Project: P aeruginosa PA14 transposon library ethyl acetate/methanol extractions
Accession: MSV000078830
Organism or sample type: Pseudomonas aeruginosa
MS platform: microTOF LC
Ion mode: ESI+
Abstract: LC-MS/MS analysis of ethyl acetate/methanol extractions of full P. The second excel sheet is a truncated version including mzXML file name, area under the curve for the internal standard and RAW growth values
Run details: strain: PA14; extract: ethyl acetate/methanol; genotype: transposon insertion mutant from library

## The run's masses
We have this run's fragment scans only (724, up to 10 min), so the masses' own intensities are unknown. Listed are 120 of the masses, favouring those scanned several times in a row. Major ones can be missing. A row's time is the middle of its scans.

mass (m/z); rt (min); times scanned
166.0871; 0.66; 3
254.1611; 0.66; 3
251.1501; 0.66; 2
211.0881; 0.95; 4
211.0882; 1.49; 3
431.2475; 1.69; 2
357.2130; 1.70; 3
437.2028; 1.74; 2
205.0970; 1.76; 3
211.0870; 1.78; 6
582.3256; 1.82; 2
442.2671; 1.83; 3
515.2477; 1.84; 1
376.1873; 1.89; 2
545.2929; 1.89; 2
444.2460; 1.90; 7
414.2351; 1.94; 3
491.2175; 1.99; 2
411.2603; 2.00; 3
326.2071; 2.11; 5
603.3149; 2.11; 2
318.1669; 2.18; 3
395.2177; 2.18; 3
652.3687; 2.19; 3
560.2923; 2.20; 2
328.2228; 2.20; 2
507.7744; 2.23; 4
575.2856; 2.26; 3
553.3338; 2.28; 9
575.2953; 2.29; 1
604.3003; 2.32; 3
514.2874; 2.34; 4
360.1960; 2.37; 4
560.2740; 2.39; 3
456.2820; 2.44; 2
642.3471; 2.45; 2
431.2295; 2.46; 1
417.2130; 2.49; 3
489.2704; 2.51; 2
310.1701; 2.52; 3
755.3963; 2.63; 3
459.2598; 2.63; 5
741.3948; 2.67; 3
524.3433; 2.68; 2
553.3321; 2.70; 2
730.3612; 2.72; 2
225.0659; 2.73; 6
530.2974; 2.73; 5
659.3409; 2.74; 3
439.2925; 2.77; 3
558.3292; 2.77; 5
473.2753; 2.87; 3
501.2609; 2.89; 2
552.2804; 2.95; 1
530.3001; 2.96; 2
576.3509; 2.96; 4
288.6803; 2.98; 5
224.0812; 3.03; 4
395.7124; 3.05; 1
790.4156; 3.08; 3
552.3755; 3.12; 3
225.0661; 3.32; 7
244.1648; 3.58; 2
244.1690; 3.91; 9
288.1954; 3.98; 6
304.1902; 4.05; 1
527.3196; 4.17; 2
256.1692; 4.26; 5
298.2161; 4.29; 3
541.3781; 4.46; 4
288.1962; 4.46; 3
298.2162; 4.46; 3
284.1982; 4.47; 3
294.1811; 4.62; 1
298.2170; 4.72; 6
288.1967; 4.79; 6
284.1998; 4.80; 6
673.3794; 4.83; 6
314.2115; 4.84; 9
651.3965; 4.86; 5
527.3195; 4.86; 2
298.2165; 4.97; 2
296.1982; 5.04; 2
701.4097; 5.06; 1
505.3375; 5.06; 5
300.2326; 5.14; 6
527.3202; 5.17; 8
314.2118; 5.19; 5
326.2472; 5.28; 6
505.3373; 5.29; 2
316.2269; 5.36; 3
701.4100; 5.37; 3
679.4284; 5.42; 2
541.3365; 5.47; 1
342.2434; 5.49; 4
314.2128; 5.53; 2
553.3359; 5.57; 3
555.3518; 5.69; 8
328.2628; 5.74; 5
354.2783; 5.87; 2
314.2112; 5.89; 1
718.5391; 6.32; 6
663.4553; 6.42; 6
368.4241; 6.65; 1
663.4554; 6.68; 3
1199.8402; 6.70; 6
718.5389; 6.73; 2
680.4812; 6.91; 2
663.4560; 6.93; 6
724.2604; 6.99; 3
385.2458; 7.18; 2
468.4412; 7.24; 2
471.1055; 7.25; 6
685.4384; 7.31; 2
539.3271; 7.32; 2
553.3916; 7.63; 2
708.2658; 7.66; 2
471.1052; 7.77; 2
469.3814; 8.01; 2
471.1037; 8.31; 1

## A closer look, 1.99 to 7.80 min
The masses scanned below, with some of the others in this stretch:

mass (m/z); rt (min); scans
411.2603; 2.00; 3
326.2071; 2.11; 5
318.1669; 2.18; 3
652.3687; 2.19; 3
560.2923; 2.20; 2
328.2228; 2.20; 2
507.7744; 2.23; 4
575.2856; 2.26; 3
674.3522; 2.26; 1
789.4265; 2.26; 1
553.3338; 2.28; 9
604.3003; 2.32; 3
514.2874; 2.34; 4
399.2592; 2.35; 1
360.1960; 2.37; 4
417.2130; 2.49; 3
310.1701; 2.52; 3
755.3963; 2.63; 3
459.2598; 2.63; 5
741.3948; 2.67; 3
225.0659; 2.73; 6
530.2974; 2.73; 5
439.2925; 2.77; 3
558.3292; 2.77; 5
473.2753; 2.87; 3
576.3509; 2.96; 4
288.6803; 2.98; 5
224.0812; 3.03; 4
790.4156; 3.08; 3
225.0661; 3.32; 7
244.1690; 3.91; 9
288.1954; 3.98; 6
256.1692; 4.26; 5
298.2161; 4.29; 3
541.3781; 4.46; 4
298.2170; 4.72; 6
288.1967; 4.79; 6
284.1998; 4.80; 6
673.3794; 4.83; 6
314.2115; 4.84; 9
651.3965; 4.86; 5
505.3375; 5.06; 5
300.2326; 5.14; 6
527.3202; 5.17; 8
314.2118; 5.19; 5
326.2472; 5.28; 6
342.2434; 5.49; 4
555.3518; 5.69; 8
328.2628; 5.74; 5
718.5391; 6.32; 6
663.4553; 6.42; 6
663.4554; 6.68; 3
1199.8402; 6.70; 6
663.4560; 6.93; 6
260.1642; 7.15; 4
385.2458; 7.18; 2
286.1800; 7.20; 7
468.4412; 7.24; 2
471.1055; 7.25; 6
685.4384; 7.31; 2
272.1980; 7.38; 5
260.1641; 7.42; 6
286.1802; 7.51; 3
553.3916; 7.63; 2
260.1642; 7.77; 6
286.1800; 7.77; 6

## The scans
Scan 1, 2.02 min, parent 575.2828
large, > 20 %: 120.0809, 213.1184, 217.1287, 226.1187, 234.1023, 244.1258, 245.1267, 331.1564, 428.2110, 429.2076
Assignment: Tentative composition C27H39N6O8+.
Possible structures for C27H38N6O8 [M+H]+ (probability): NC(=O)CCC(NC(=O)C1CCCN1C(=O)C1CCCN1C(=O)C(N)Cc1ccccc1)C(=O)NC(CO)C(=O)O: 22%; something else: 78%
Peak assignments: 244.1258 = C5H18N5O6+; 234.1023 = C15H12N3+; 226.1187 = C10H16N3O3+; 217.1287 = C8H17N4O3+; 213.1184 = C5H17N4O5+; 120.0809 = C8H10N+

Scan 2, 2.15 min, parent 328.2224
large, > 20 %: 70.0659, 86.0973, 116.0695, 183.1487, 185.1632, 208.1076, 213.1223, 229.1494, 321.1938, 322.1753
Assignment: Tentative composition C16H30N3O4+. A better scan would help confirm this.
Possible structures for C16H29N3O4 [M+H]+ (probability): CCC(C)C(NC(=O)C1CCCN1C(=O)C(N)C(C)C)C(=O)O: 12%; Diprotin B, CC(C)CC(NC(=O)C1CCCN1C(=O)C(N)C(C)C)C(=O)O: 10%; Ile-Pro-Val, CCC(C)C(N)C(=O)N1CCCC1C(=O)NC(C(=O)O)C(C)C: 5%; something else: 73%
Peak assignments: 213.1223 = C10H17N2O3+; 185.1632 = C10H21N2O+; 183.1487 = C10H19N2O+; 116.0695 = C5H10NO2+; 86.0973 = C5H12N+; 70.0659 = C4H8N+

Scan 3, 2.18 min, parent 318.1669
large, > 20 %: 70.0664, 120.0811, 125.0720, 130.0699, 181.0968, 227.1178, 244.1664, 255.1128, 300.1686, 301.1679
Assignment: Tentative composition C13H24N3O6+. The call may need more than this one scan.
Possible structures for C13H23N3O6 [M+H]+ (probability): Leu-Asp-Ala, CC(C)CC(N)C(=O)NC(CC(=O)O)C(=O)NC(C)C(=O)O: 8%; Ile-Asp-Ala, CCC(C)C(N)C(=O)NC(CC(=O)O)C(=O)NC(C)C(=O)O: 5%; something else: 87%
Peak assignments: 244.1664 = C11H22N3O3+ (loss of C2H2O3); 181.0968 = C9H13N2O2+; 125.0720 = C6H9N2O+; 120.0811 = C8H10N+; 70.0664 = C4H8N+

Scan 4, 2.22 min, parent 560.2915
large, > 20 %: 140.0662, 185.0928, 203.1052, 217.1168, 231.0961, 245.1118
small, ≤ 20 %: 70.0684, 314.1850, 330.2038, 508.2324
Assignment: C24H42N5O10+; most likely C24H41N5O10 as [M+H]+. No structure assigned. Likely class: Polypeptides. A better scan would help confirm this.
Possible structures for C24H41N5O10 [M+H]+ (probability): CCC(C)C(NC(=O)C(CCC(=O)O)NC(=O)C(N)C(C)O)C(=O)N1CCCC1C(=O)NC(C(=O)O)C(C)O (in silico): 11%; CC(C)CC(NC(=O)C(CCC(=O)O)NC(=O)C(N)C(C)O)C(=O)N1CCCC1C(=O)NC(C(=O)O)C(C)O (in silico): 7%; something else: 82%
Peak assignments: 314.1850 = C13H24N5O4+; 185.0928 = C8H13N2O3+

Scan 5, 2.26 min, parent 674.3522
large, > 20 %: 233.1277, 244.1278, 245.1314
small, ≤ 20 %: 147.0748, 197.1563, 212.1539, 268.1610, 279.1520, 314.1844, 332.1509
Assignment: C30H49N7NaO9+; most likely C30H49N7O9 as [M+Na]+. No structure assigned. Likely class: Polypeptides. This ion alone may not settle the call.

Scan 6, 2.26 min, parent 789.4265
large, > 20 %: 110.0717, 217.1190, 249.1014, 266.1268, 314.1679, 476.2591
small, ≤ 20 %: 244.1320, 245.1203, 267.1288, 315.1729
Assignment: C36H57N10O10+; most likely C36H56N10O10 as [M+H]+. No structure assigned. A better scan would help confirm this.
Peak assignments: 249.1014 = C16H13N2O+; 110.0717 = C5H8N3+

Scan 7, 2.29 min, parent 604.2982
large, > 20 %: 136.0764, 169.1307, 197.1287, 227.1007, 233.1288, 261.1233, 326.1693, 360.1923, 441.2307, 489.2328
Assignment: [M+H]+ of C29H41N5O9; probably beta-casochemotide-1, CC(C)C(NC(=O)C1CCCN1C(=O)C(N)Cc1ccc(O)cc1)C(=O)NC(CCC(=O)O)C(=O)N1CCCC1C(=O)O or a near isomer. Likely class: Polypeptides.
Peak assignments: 489.2328 = C24H33N4O7+; 261.1233 = C14H17N2O3+; 233.1288 = C13H17N2O2+; 197.1287 = C10H17N2O2+; 136.0764 = C8H10NO+

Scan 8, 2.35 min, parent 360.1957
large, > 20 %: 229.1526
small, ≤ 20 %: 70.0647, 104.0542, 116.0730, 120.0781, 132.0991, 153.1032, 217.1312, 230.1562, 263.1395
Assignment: Tentative composition C16H30N3O4S+.
Possible structures for C16H29N3O4S [M+H]+ (probability): Met-Pro-Ile, CCC(C)C(NC(=O)C1CCCN1C(=O)C(N)CCSC)C(=O)O: 21%; Met-Ile-Pro, CCC(C)C(NC(=O)C(N)CCSC)C(=O)N1CCCC1C(=O)O: 14%; Met-Leu-Pro, CSCCC(N)C(=O)NC(CC(C)C)C(=O)N1CCCC1C(=O)O: 6%; Met-Pro-Leu, CSCCC(N)C(=O)N1CCCC1C(=O)NC(CC(C)C)C(=O)O: 5%; CSCCC(N)C(=O)N1CCC(C(=O)NC(C(=O)O)C(C)C)CC1: 5%; something else: 49%
Peak assignments: 229.1526 = C11H21N2O3+; 153.1032 = C8H13N2O+; 104.0542 = C4H10NS+; 70.0647 = C4H8N+

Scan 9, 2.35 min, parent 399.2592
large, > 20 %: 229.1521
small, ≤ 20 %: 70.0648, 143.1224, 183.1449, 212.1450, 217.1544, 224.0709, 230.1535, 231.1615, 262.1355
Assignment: C19H35N4O5+; most likely C19H34N4O5 as [M+H]+. No structure assigned.
Possible structures for C19H34N4O5 [M+H]+ (probability): CCC(C)C(NC(=O)C1CCCN1C(=O)C(NC(=O)C(C)N)C(C)C)C(=O)O: 15%; something else: 85%
Peak assignments: 229.1521 = C11H21N2O3+; 217.1544 = C10H21N2O3+; 212.1450 = C15H18N+; 70.0648 = C4H8N+

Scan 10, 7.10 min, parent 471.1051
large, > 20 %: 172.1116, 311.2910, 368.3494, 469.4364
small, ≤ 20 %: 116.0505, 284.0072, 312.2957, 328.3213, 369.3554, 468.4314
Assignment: Tentative composition C26H16N4NaO4+. This ion alone may not settle the call. Some main peaks are unassigned, so the spectrum may be mixed.

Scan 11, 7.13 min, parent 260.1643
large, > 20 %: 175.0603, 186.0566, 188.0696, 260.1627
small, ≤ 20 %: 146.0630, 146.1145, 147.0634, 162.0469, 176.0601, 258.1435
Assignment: Tentative composition C16H22NO2+. A better scan would help confirm this. Some main peaks are unassigned, so the spectrum may be mixed.

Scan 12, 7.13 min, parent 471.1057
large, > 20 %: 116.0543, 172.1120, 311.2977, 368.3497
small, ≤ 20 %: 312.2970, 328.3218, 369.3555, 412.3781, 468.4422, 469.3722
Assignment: Tentative composition C26H16N4NaO4+. This ion alone may not settle the call. Some main peaks are unassigned, so the spectrum may be mixed.

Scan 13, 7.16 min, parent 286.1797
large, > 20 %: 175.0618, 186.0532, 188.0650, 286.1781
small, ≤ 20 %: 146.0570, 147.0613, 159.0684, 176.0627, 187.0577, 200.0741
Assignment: Likely calcium adduct ion: CaC15H29NNa+.

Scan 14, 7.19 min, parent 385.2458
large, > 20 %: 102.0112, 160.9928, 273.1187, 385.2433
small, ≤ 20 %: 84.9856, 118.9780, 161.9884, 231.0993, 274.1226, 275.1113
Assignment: C19H37N4S2+; most likely C19H36N4S2 as [M+H]+. No structure assigned.
Possible structures for C19H36N4S2 [M+H]+ (probability): 4,6-bis(octylsulfanyl)-1,3,5-triazin-2-amine, CCCCCCCCSc1nc(N)nc(SCCCCCCCC)n1: 23%; 6-(dioctylamino)-1H-1,3,5-triazine-2,4-dithione, CCCCCCCCN(CCCCCCCC)c1nc(=S)[nH]c(=S)[nH]1: 9%; CCCCC(CC)CSc1nc(N)nc(SCC(CC)CCCC)n1 (in silico): 7%; 6-[bis(2-ethylhexyl)amino]-1H-1,3,5-triazine-2,4-dithione, CCCCC(CC)CN(CC(CC)CCCC)c1nc(=S)[nH]c(=S)[nH]1: 3%; something else: 58%
Peak assignments: 385.2433 = precursor; 273.1187 = C11H21N4S2+; 231.0993 = C10H19N2S2+; 84.9856 = C2HN2S+

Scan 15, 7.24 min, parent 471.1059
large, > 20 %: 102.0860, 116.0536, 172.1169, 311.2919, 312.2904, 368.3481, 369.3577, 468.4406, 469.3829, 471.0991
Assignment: Tentative composition C26H16N4NaO4+. This ion alone may not settle the call. Some main peaks are unassigned, so the spectrum may be mixed.

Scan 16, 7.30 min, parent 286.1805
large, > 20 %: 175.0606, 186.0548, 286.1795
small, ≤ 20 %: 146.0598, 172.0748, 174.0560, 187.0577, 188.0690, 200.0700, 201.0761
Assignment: Likely calcium adduct ion: CaC15H29NNa+.

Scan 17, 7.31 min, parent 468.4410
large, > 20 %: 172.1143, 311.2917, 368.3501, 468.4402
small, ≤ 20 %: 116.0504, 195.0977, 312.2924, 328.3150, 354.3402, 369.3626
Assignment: Tentatively CCCCCCCCCCCCCCCCCC(=O)OCCN1C(C)(C)CC(O)CC1(C)C or a related isomer (C29H57NO3, [M+H]+).
Peak assignments: 468.4402 = precursor; 368.3501 = C23H46NO2+; 354.3402 = C22H44NO2+; 311.2917 = C20H39O2+

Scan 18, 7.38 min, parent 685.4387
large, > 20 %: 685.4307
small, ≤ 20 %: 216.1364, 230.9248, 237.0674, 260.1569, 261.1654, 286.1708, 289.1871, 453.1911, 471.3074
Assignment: Tentatively Tris(2,4-di-tert-butylphenyl)phosphate, CC(C)(C)c1ccc(OP(=O)(Oc2ccc(C(C)(C)C)cc2C(C)(C)C)Oc2ccc(C(C)(C)C)cc2C(C)(C)C)c(C(C)(C)C)c1 or a related isomer (C42H63O4P, [M+Na]+). This ion alone may not settle the call.
Peak assignments: 685.4307 = precursor; 471.3074 = C29H44O3P+; 289.1871 = C13H31NaO3P+; 261.1654 = C20H21+

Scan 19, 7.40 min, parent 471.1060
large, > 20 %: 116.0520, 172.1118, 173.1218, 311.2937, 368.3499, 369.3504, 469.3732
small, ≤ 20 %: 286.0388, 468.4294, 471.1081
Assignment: Tentative composition C26H16N4NaO4+. This ion alone may not settle the call. Some main peaks are unassigned, so the spectrum may be mixed.

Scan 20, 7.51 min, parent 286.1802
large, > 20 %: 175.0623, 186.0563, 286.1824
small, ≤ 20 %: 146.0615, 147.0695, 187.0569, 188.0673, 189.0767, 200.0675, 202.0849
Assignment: Likely calcium adduct ion: CaC15H29NNa+.

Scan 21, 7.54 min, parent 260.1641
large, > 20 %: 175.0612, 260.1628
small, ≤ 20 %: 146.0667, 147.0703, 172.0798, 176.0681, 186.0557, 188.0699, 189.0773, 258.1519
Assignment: C16H22NO2+; most likely C16H21NO2 as [M+H]+. No structure assigned.
Possible structures for C16H21NO2 [M+H]+ (probability): 2-heptyl-3-hydroxy-4(1H)-Quinolone, CCCCCCCc1nc2ccccc2c(O)c1O: 37%; something else: 63%
Peak assignments: 260.1628 = precursor; 188.0699 = C11H10NO2+ (loss of C5H12)

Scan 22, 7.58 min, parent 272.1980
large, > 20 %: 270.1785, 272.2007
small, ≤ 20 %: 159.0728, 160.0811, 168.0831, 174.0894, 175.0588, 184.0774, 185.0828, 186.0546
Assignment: Tentative composition C18H26NO+.

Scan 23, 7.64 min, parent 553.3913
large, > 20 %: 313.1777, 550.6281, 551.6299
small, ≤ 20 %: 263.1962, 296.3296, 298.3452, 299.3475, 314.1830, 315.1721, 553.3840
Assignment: Tentative composition C30H58NaO5S+. A better scan would help confirm this. Some main peaks are unassigned, so the spectrum may be mixed.

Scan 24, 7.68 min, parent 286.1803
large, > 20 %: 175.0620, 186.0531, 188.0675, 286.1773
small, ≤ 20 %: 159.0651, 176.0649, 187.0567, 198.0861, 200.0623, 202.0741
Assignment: Likely calcium adduct ion: CaC15H29NNa+.

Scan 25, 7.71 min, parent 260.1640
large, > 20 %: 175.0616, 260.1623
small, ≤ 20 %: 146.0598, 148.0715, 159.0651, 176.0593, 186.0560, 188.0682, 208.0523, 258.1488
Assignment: C16H22NO2+; most likely C16H21NO2 as [M+H]+. No structure assigned. A better scan would help confirm this.
Possible structures for C16H21NO2 [M+H]+ (probability): 2-heptyl-3-hydroxy-4(1H)-Quinolone, CCCCCCCc1nc2ccccc2c(O)c1O: 16%; something else: 84%
Peak assignments: 260.1623 = precursor; 146.0598 = C9H8NO+

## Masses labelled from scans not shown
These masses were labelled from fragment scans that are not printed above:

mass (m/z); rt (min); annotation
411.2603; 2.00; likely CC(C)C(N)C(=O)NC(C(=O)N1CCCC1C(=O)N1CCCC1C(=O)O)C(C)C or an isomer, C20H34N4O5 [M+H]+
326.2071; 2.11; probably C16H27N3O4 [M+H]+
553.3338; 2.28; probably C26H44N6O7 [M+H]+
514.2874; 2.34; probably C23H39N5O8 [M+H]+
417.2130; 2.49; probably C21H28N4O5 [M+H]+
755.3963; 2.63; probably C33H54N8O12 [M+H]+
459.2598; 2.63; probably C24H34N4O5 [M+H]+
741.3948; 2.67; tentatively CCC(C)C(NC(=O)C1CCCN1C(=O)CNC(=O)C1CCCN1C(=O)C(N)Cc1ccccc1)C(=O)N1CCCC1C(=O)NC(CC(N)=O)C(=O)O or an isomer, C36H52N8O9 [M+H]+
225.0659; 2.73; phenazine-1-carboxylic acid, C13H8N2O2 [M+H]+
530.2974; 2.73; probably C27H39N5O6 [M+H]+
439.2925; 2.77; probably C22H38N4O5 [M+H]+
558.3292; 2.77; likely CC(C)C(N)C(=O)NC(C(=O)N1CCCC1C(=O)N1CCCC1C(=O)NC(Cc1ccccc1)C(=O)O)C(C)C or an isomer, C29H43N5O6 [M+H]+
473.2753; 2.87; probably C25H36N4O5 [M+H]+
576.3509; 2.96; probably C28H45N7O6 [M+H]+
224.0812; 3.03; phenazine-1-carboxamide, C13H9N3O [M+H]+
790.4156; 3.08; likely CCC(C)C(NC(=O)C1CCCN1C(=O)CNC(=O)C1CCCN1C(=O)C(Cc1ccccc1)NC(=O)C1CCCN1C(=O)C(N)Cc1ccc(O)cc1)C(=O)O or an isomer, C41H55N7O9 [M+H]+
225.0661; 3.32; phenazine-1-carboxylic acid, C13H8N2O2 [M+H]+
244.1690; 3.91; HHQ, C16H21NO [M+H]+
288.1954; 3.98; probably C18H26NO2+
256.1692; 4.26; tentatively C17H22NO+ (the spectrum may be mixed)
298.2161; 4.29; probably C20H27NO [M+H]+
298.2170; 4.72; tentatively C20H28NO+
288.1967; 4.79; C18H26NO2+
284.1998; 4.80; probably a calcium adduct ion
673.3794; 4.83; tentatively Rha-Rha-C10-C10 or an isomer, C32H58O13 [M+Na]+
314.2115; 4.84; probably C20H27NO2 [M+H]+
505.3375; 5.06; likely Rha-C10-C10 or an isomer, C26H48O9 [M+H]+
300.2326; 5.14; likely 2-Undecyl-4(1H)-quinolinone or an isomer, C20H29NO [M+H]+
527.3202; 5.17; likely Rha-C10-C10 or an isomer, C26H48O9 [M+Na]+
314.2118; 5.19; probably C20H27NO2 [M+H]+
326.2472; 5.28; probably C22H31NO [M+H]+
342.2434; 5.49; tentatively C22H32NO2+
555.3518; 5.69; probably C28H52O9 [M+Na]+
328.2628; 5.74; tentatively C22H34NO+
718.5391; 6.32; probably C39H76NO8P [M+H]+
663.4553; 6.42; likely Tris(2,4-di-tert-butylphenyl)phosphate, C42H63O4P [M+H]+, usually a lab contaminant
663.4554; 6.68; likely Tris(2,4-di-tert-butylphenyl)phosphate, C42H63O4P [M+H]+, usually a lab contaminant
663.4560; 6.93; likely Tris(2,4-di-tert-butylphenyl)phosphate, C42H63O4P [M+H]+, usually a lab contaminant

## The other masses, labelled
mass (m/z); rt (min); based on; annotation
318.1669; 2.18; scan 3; tentatively C13H24N3O6+
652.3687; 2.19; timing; probably [M+H]+ of the molecule that gives 674.3522 (C30H49N7O9)
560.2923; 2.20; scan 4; probably C24H41N5O10 [M+H]+
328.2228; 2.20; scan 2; tentatively C16H30N3O4+
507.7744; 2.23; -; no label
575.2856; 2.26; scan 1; tentatively C27H39N6O8+
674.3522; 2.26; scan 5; probably C30H49N7O9 [M+Na]+
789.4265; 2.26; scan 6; probably C36H56N10O10 [M+H]+
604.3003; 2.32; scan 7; likely beta-casochemotide-1 or an isomer, C29H41N5O9 [M+H]+
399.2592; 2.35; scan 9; probably C19H34N4O5 [M+H]+
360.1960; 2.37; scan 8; tentatively C16H30N3O4S+
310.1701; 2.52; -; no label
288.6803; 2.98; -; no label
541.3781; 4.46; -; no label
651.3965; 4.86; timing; probably [M+H]+ of the molecule that gives 673.3794 (tentatively Rha-Rha-C10-C10 or an isomer)
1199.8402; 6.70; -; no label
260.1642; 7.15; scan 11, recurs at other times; tentatively C16H22NO2+ (the spectrum may be mixed) (perhaps background, or a peak's tail)
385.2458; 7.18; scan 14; probably C19H36N4S2 [M+H]+
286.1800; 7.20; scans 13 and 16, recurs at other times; probably a calcium adduct ion (perhaps background, or a peak's tail)
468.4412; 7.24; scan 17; tentatively CCCCCCCCCCCCCCCCCC(=O)OCCN1C(C)(C)CC(O)CC1(C)C or an isomer, C29H57NO3 [M+H]+, usually a lab contaminant
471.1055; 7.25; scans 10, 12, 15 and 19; tentatively C26H16N4NaO4+ (the spectrum may be mixed)
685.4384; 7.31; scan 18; tentatively Tris(2,4-di-tert-butylphenyl)phosphate or an isomer, C42H63O4P [M+Na]+, usually a lab contaminant
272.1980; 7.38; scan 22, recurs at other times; tentatively C18H26NO+ (perhaps background, or a peak's tail)
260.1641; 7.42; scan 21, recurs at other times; probably C16H21NO2 [M+H]+ (perhaps background, or a peak's tail)
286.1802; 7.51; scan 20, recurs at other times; probably a calcium adduct ion (perhaps background, or a peak's tail)
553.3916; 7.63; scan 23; tentatively C30H58NaO5S+ (the spectrum may be mixed)
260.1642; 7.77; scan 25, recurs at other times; probably C16H21NO2 [M+H]+ (perhaps background, or a peak's tail)
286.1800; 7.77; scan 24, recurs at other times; probably a calcium adduct ion (perhaps background, or a peak's tail)

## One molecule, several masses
- At 2.26 min, 2 masses probably come from one molecule, C30H49N7O9: 674.3522 [M+Na]+ and 652.3687 [M+H]+.
- At 4.83 min, 2 masses probably come from one molecule, tentatively Rha-Rha-C10-C10 or an isomer (C32H58O13): 673.3794 [M+Na]+ and 651.3965 [M+H]+.